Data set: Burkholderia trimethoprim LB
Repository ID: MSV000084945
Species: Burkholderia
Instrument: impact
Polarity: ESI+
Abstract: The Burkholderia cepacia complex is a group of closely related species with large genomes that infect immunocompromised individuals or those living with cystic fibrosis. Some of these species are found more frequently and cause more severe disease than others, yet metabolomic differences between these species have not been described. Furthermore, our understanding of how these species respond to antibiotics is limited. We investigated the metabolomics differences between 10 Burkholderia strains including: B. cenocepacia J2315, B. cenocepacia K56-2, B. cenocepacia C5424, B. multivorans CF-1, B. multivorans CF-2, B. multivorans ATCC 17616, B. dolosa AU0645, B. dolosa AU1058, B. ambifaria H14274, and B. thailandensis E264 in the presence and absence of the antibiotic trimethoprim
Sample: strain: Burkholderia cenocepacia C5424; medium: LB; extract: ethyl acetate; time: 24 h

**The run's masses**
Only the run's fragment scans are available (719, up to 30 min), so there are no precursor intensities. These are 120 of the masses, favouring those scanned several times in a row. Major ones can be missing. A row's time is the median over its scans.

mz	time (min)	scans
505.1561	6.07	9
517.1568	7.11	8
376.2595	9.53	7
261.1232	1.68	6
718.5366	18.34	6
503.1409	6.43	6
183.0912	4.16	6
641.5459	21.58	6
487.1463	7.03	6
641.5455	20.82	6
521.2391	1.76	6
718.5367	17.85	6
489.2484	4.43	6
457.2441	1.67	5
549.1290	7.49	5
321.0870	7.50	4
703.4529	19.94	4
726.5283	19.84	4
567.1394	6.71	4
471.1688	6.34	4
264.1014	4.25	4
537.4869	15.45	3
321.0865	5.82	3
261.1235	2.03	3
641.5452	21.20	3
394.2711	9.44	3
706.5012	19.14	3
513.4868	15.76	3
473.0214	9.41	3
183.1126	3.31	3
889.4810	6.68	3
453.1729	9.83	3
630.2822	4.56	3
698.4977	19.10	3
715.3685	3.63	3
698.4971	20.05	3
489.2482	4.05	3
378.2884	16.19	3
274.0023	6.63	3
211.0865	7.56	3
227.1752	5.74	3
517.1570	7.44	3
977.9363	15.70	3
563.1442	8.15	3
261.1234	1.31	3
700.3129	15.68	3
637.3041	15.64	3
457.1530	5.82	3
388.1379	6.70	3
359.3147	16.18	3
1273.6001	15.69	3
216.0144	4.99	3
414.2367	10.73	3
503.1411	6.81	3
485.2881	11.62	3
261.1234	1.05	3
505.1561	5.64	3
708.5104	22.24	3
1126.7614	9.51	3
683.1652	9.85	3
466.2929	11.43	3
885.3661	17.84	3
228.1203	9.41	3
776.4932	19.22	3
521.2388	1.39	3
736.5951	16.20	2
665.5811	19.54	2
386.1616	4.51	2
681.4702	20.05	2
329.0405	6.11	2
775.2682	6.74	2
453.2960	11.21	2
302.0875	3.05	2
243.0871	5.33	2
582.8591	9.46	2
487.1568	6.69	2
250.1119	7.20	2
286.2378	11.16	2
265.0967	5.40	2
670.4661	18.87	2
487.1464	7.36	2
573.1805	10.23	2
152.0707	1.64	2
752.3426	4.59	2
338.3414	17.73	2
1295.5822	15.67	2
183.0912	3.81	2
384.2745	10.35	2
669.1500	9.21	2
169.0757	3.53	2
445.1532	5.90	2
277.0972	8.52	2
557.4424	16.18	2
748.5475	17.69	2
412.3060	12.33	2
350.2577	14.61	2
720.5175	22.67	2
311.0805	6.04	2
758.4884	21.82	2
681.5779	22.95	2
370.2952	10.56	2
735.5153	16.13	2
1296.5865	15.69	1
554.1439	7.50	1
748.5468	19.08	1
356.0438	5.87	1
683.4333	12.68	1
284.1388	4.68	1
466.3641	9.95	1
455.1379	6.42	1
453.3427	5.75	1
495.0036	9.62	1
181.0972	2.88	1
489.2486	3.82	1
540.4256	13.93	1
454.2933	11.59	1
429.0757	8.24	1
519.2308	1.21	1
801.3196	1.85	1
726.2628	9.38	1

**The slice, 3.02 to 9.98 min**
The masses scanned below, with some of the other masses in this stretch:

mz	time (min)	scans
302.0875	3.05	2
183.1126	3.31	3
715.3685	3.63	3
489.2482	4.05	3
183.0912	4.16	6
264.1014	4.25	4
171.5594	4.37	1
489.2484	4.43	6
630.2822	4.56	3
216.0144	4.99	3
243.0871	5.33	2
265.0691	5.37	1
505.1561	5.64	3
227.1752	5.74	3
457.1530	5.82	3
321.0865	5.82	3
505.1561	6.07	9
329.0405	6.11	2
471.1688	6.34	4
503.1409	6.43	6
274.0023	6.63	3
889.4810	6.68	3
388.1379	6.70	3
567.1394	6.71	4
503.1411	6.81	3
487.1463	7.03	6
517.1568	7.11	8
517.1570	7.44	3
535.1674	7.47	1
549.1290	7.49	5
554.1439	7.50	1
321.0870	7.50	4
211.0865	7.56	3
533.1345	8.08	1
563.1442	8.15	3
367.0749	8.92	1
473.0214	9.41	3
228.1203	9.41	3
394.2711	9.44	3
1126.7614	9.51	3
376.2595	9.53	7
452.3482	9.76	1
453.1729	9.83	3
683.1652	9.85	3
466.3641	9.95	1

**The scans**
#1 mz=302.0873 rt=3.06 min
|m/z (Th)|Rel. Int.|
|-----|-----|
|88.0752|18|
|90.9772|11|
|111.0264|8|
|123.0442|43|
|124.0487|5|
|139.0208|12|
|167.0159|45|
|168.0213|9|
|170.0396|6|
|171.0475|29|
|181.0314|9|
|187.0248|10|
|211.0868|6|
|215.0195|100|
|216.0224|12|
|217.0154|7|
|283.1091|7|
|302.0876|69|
Best ion formula, uncertain: C13H20NO3S2+.
Peak assignments: 302.0876 = C13H20NO3S2+ precursor; 217.0154 = C12H9S2+; 215.0195 = C9H11O2S2+ loss of C4H9NO; 187.0248 = C8H11OS2+; 181.0314 = C9H9O2S+; 171.0475 = C8H11O2S+; 167.0159 = C8H7O2S+; 139.0208 = C7H7OS+; 123.0442 = C7H7O2+; 111.0264 = C6H7S+; 88.0752 = C4H10NO+

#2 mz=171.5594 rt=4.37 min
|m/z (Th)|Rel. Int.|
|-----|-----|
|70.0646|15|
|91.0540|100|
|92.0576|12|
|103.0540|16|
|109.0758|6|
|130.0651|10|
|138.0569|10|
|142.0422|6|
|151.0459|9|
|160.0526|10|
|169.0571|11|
No annotation.

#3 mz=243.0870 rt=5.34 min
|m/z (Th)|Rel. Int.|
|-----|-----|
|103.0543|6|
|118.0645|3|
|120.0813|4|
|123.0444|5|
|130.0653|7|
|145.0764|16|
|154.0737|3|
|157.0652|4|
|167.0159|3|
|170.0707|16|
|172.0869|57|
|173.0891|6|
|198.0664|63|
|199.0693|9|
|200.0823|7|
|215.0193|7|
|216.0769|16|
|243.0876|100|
lumichrome, C12H10N4O2, [M+H]+, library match (level 2). SMILES Cc1cc2nc3[nH]c(=O)[nH]c(=O)c3nc2cc1C.
Peak assignments: 243.0876 = C12H11N4O2+ precursor; 216.0769 = C11H10N3O2+ loss of HCN; 200.0823 = C11H10N3O+ loss of HNCO; 198.0664 = C11H8N3O+ loss of CH3NO; 172.0869 = C10H10N3+ loss of C2HNO2; 170.0707 = C10H8N3+ loss of C2H3NO2; 145.0764 = C9H9N2+ loss of C3H2N2O2; 130.0653 = C9H8N+; 118.0645 = C8H8N+; 103.0543 = C8H7+

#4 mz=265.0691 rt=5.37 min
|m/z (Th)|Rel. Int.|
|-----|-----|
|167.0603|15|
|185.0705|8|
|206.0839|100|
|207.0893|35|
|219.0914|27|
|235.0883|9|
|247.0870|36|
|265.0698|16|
Elutes with scan 3, and the two masses fit one molecule, C12H10N4O2, as [M+H]+ there and [M+Na]+ here. So this ion is probably C12H10N4NaO2+.

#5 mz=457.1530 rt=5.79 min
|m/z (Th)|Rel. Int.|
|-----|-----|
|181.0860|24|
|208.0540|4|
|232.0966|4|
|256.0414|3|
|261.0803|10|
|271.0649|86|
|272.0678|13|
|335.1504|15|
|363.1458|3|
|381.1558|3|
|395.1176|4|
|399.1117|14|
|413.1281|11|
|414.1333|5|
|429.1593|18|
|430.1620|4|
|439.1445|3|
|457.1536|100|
C22H25N4O5S+; most likely C22H24N4O5S as [M+H]+. No structure assigned.
Peak assignments: 457.1536 = C22H25N4O5S+ precursor; 429.1593 = C21H25N4O4S+ loss of CO; 413.1281 = C20H21N4O4S+ loss of C2H4O; 399.1117 = C19H19N4O4S+ loss of C3H6O; 395.1176 = C20H19N4O3S+ loss of C2H6O2; 335.1504 = C19H19N4O2+; 232.0966 = C13H14NO3+; 208.0540 = C9H10N3OS+; 181.0860 = C10H13O3+

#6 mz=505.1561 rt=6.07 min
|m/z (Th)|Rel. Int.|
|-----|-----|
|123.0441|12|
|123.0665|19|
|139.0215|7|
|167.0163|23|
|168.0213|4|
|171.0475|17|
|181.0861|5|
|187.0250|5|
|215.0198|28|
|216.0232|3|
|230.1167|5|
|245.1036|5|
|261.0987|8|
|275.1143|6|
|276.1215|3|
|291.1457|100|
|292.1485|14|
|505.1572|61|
Best ion formula, uncertain: C23H29N4O5S2+.
Peak assignments: 505.1572 = C23H29N4O5S2+ precursor; 230.1167 = C14H16NO2+; 181.0861 = C10H13O3+; 171.0475 = C8H11O2S+; 167.0163 = C8H7O2S+; 139.0215 = C7H7OS+; 123.0665 = C5H7N4+; 123.0441 = C7H7O2+

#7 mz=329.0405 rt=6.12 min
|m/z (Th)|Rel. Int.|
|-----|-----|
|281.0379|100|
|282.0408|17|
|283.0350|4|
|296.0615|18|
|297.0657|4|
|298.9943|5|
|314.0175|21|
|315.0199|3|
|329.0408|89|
Best ion formula, uncertain: C16H13N2O2S2+.
Peak assignments: 329.0408 = C16H13N2O2S2+ precursor; 314.0175 = C15H10N2O2S2+•; 296.0615 = C16H12N2O2S+•; 283.0350 = C15H11N2S2+ loss of CH2O2; 281.0379 = C15H9N2O2S+ loss of CH4S

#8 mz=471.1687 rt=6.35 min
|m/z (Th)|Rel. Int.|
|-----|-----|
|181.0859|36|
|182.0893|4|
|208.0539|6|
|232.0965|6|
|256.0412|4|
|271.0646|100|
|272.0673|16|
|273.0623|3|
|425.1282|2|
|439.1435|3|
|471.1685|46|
Best ion formula, uncertain: C23H27N4O5S+.
Peak assignments: 471.1685 = C23H27N4O5S+ precursor; 232.0965 = C13H14NO3+; 208.0539 = C9H10N3OS+; 181.0859 = C10H13O3+

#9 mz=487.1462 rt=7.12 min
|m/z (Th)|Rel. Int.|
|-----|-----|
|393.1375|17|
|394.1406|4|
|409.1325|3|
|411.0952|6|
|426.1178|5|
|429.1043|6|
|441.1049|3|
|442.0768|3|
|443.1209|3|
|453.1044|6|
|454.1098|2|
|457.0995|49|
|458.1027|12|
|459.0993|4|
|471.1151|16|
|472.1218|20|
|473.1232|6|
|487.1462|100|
Tentative formulas, best first: C21H27O13+ 0.38.

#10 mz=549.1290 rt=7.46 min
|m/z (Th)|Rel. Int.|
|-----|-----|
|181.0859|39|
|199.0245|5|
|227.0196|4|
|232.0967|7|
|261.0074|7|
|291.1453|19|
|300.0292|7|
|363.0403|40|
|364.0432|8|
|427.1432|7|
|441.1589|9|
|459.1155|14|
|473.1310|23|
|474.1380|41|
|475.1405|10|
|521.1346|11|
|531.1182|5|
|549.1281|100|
Best ion formula, uncertain: C24H29N4O5S3+.
Peak assignments: 549.1281 = C24H29N4O5S3+ precursor; 531.1182 = C24H27N4O4S3+ loss of H2O; 521.1346 = C23H29N4O4S3+ loss of CO; 441.1589 = C22H25N4O4S+; 427.1432 = C21H23N4O4S+; 232.0967 = C13H14NO3+; 181.0859 = C10H13O3+

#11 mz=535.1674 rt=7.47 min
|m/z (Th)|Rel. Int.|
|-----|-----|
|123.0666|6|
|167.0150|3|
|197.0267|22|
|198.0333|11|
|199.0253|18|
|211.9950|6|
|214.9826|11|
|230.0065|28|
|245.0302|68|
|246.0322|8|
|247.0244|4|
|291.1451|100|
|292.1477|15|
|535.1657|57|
Best ion formula, uncertain: C24H31N4O6S2+. This ion alone may not settle the call.
Peak assignments: 535.1657 = C24H31N4O6S2+ precursor; 214.9826 = C8H7O3S2+; 197.0267 = C9H9O3S+; 123.0666 = C5H7N4+

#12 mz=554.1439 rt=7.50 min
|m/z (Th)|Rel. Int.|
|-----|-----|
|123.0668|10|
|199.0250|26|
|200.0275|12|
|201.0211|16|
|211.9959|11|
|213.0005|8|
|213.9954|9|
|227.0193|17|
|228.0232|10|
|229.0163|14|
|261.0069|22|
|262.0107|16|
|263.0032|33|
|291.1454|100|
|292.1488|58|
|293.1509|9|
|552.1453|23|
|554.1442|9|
Tentative formulas, best first: C23H28N3O11S+ 0.10.

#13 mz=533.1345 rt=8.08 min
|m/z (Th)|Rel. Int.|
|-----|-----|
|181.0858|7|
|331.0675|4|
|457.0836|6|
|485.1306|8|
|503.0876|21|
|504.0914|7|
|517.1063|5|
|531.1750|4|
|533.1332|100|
Precursor loses CH4S to 485.1306. Tentative formulas, best first: C22H31O11P2+ 0.27.

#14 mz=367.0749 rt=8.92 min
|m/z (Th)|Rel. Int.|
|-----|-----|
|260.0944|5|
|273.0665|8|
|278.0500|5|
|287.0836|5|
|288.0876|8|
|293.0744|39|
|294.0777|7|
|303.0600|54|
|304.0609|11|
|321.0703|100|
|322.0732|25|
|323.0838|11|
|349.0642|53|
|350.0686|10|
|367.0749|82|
C19H15N2O4S+; most likely C19H14N2O4S as [M+H]+. No structure assigned.
Peak assignments: 367.0749 = C19H15N2O4S+ precursor; 349.0642 = C19H13N2O3S+ loss of H2O; 323.0838 = C18H15N2O2S+ loss of CO2; 321.0703 = C18H13N2O2S+ loss of CH2O2; 303.0600 = C18H11N2OS+ loss of CH2O2 + H2O; 293.0744 = C17H13N2OS+ loss of C2H2O3; 278.0500 = C13H12NO4S+ loss of C6H3N; 273.0665 = C17H9N2O2+ loss of C2H6O2S

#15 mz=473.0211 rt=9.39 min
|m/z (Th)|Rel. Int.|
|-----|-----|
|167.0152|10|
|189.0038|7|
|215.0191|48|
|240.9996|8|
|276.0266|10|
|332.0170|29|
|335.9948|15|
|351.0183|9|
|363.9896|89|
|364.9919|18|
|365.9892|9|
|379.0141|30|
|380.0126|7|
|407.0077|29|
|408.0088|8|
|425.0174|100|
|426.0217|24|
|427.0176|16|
Reads as iron adduct ion (FeC14H20NO12Na+).

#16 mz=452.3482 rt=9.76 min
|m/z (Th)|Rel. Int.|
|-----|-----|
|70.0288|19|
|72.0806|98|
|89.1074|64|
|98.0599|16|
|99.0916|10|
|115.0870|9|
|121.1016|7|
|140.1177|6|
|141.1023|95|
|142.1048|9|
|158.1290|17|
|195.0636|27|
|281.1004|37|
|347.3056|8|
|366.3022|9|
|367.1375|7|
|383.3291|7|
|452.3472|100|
Tentative formulas, best first: C25H46N3O4+ 0.53. Top candidate: [M+H]+ of C25H45N3O4. Assuming C25H46N3O4+: assigned ions: 366.3022 C22H40NO3+, 347.3056 C22H39N2O+, 158.1290 C7H16N3O+, 141.1023 C7H13N2O+, 140.1177 C7H14N3+, 121.1016 C9H13+, 115.0870 C5H11N2O+, 99.0916 C5H11N2+, 98.0599 C5H8NO+, 89.1074 C4H13N2+, 72.0806 C4H10N+, 70.0288 C3H4NO+.

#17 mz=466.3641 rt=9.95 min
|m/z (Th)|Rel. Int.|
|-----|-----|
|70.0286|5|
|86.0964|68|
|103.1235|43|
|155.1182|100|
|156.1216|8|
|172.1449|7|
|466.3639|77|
Tentative formulas, best first: C26H48N3O4+ 0.71. Top candidate: [M+H]+ of C26H47N3O4. Assuming C26H48N3O4+: assigned ions: 172.1449 C8H18N3O+, 155.1182 C8H15N2O+, 103.1235 C5H15N2+, 86.0964 C5H12N+, 70.0286 C3H4NO+.

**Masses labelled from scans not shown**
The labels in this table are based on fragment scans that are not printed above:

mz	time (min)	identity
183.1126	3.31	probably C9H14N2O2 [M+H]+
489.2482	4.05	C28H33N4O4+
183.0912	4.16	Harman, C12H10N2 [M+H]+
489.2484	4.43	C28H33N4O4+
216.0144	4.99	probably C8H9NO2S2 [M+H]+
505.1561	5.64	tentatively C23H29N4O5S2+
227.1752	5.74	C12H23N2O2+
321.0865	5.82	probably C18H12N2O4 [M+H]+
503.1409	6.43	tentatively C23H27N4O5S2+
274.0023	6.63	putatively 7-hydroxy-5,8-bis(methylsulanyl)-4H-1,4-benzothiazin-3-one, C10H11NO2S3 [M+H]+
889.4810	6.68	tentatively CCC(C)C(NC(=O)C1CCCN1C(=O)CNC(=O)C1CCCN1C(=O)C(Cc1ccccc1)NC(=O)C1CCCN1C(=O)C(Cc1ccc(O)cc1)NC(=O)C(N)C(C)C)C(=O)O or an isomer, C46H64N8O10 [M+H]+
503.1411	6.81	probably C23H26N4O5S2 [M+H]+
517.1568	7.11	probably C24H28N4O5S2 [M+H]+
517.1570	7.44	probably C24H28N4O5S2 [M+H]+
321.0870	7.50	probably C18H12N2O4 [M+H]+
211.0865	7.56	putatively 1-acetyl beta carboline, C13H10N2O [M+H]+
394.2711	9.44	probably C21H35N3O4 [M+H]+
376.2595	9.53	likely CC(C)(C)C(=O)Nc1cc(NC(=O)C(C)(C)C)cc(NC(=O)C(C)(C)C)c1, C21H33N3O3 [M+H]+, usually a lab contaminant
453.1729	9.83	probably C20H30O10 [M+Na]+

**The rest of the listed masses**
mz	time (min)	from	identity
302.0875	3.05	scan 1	tentatively C13H20NO3S2+
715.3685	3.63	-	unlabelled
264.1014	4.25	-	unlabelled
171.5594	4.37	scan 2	unlabelled
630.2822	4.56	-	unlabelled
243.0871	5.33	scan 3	putatively lumichrome, C12H10N4O2 [M+H]+
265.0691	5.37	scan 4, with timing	probably [M+Na]+ of the molecule that gives 243.0871 (putatively lumichrome)
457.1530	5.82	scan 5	probably C22H24N4O5S [M+H]+
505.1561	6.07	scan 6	tentatively C23H29N4O5S2+
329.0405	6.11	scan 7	tentatively C16H13N2O2S2+
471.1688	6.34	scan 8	tentatively C23H27N4O5S+
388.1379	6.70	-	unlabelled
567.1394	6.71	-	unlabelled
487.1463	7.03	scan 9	unlabelled
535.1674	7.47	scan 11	tentatively C24H31N4O6S2+
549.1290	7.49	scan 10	tentatively C24H29N4O5S3+
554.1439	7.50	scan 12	unlabelled
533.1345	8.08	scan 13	unlabelled
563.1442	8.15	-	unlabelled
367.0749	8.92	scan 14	probably C19H14N2O4S [M+H]+
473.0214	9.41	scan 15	probably an iron adduct ion
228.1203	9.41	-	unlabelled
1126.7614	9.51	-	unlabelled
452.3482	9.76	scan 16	unlabelled
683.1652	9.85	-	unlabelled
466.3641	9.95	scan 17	unlabelled

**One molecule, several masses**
- At 5.33 min, 2 masses probably come from one molecule, putatively lumichrome (C12H10N4O2): 243.0871 [M+H]+ and 265.0691 [M+Na]+.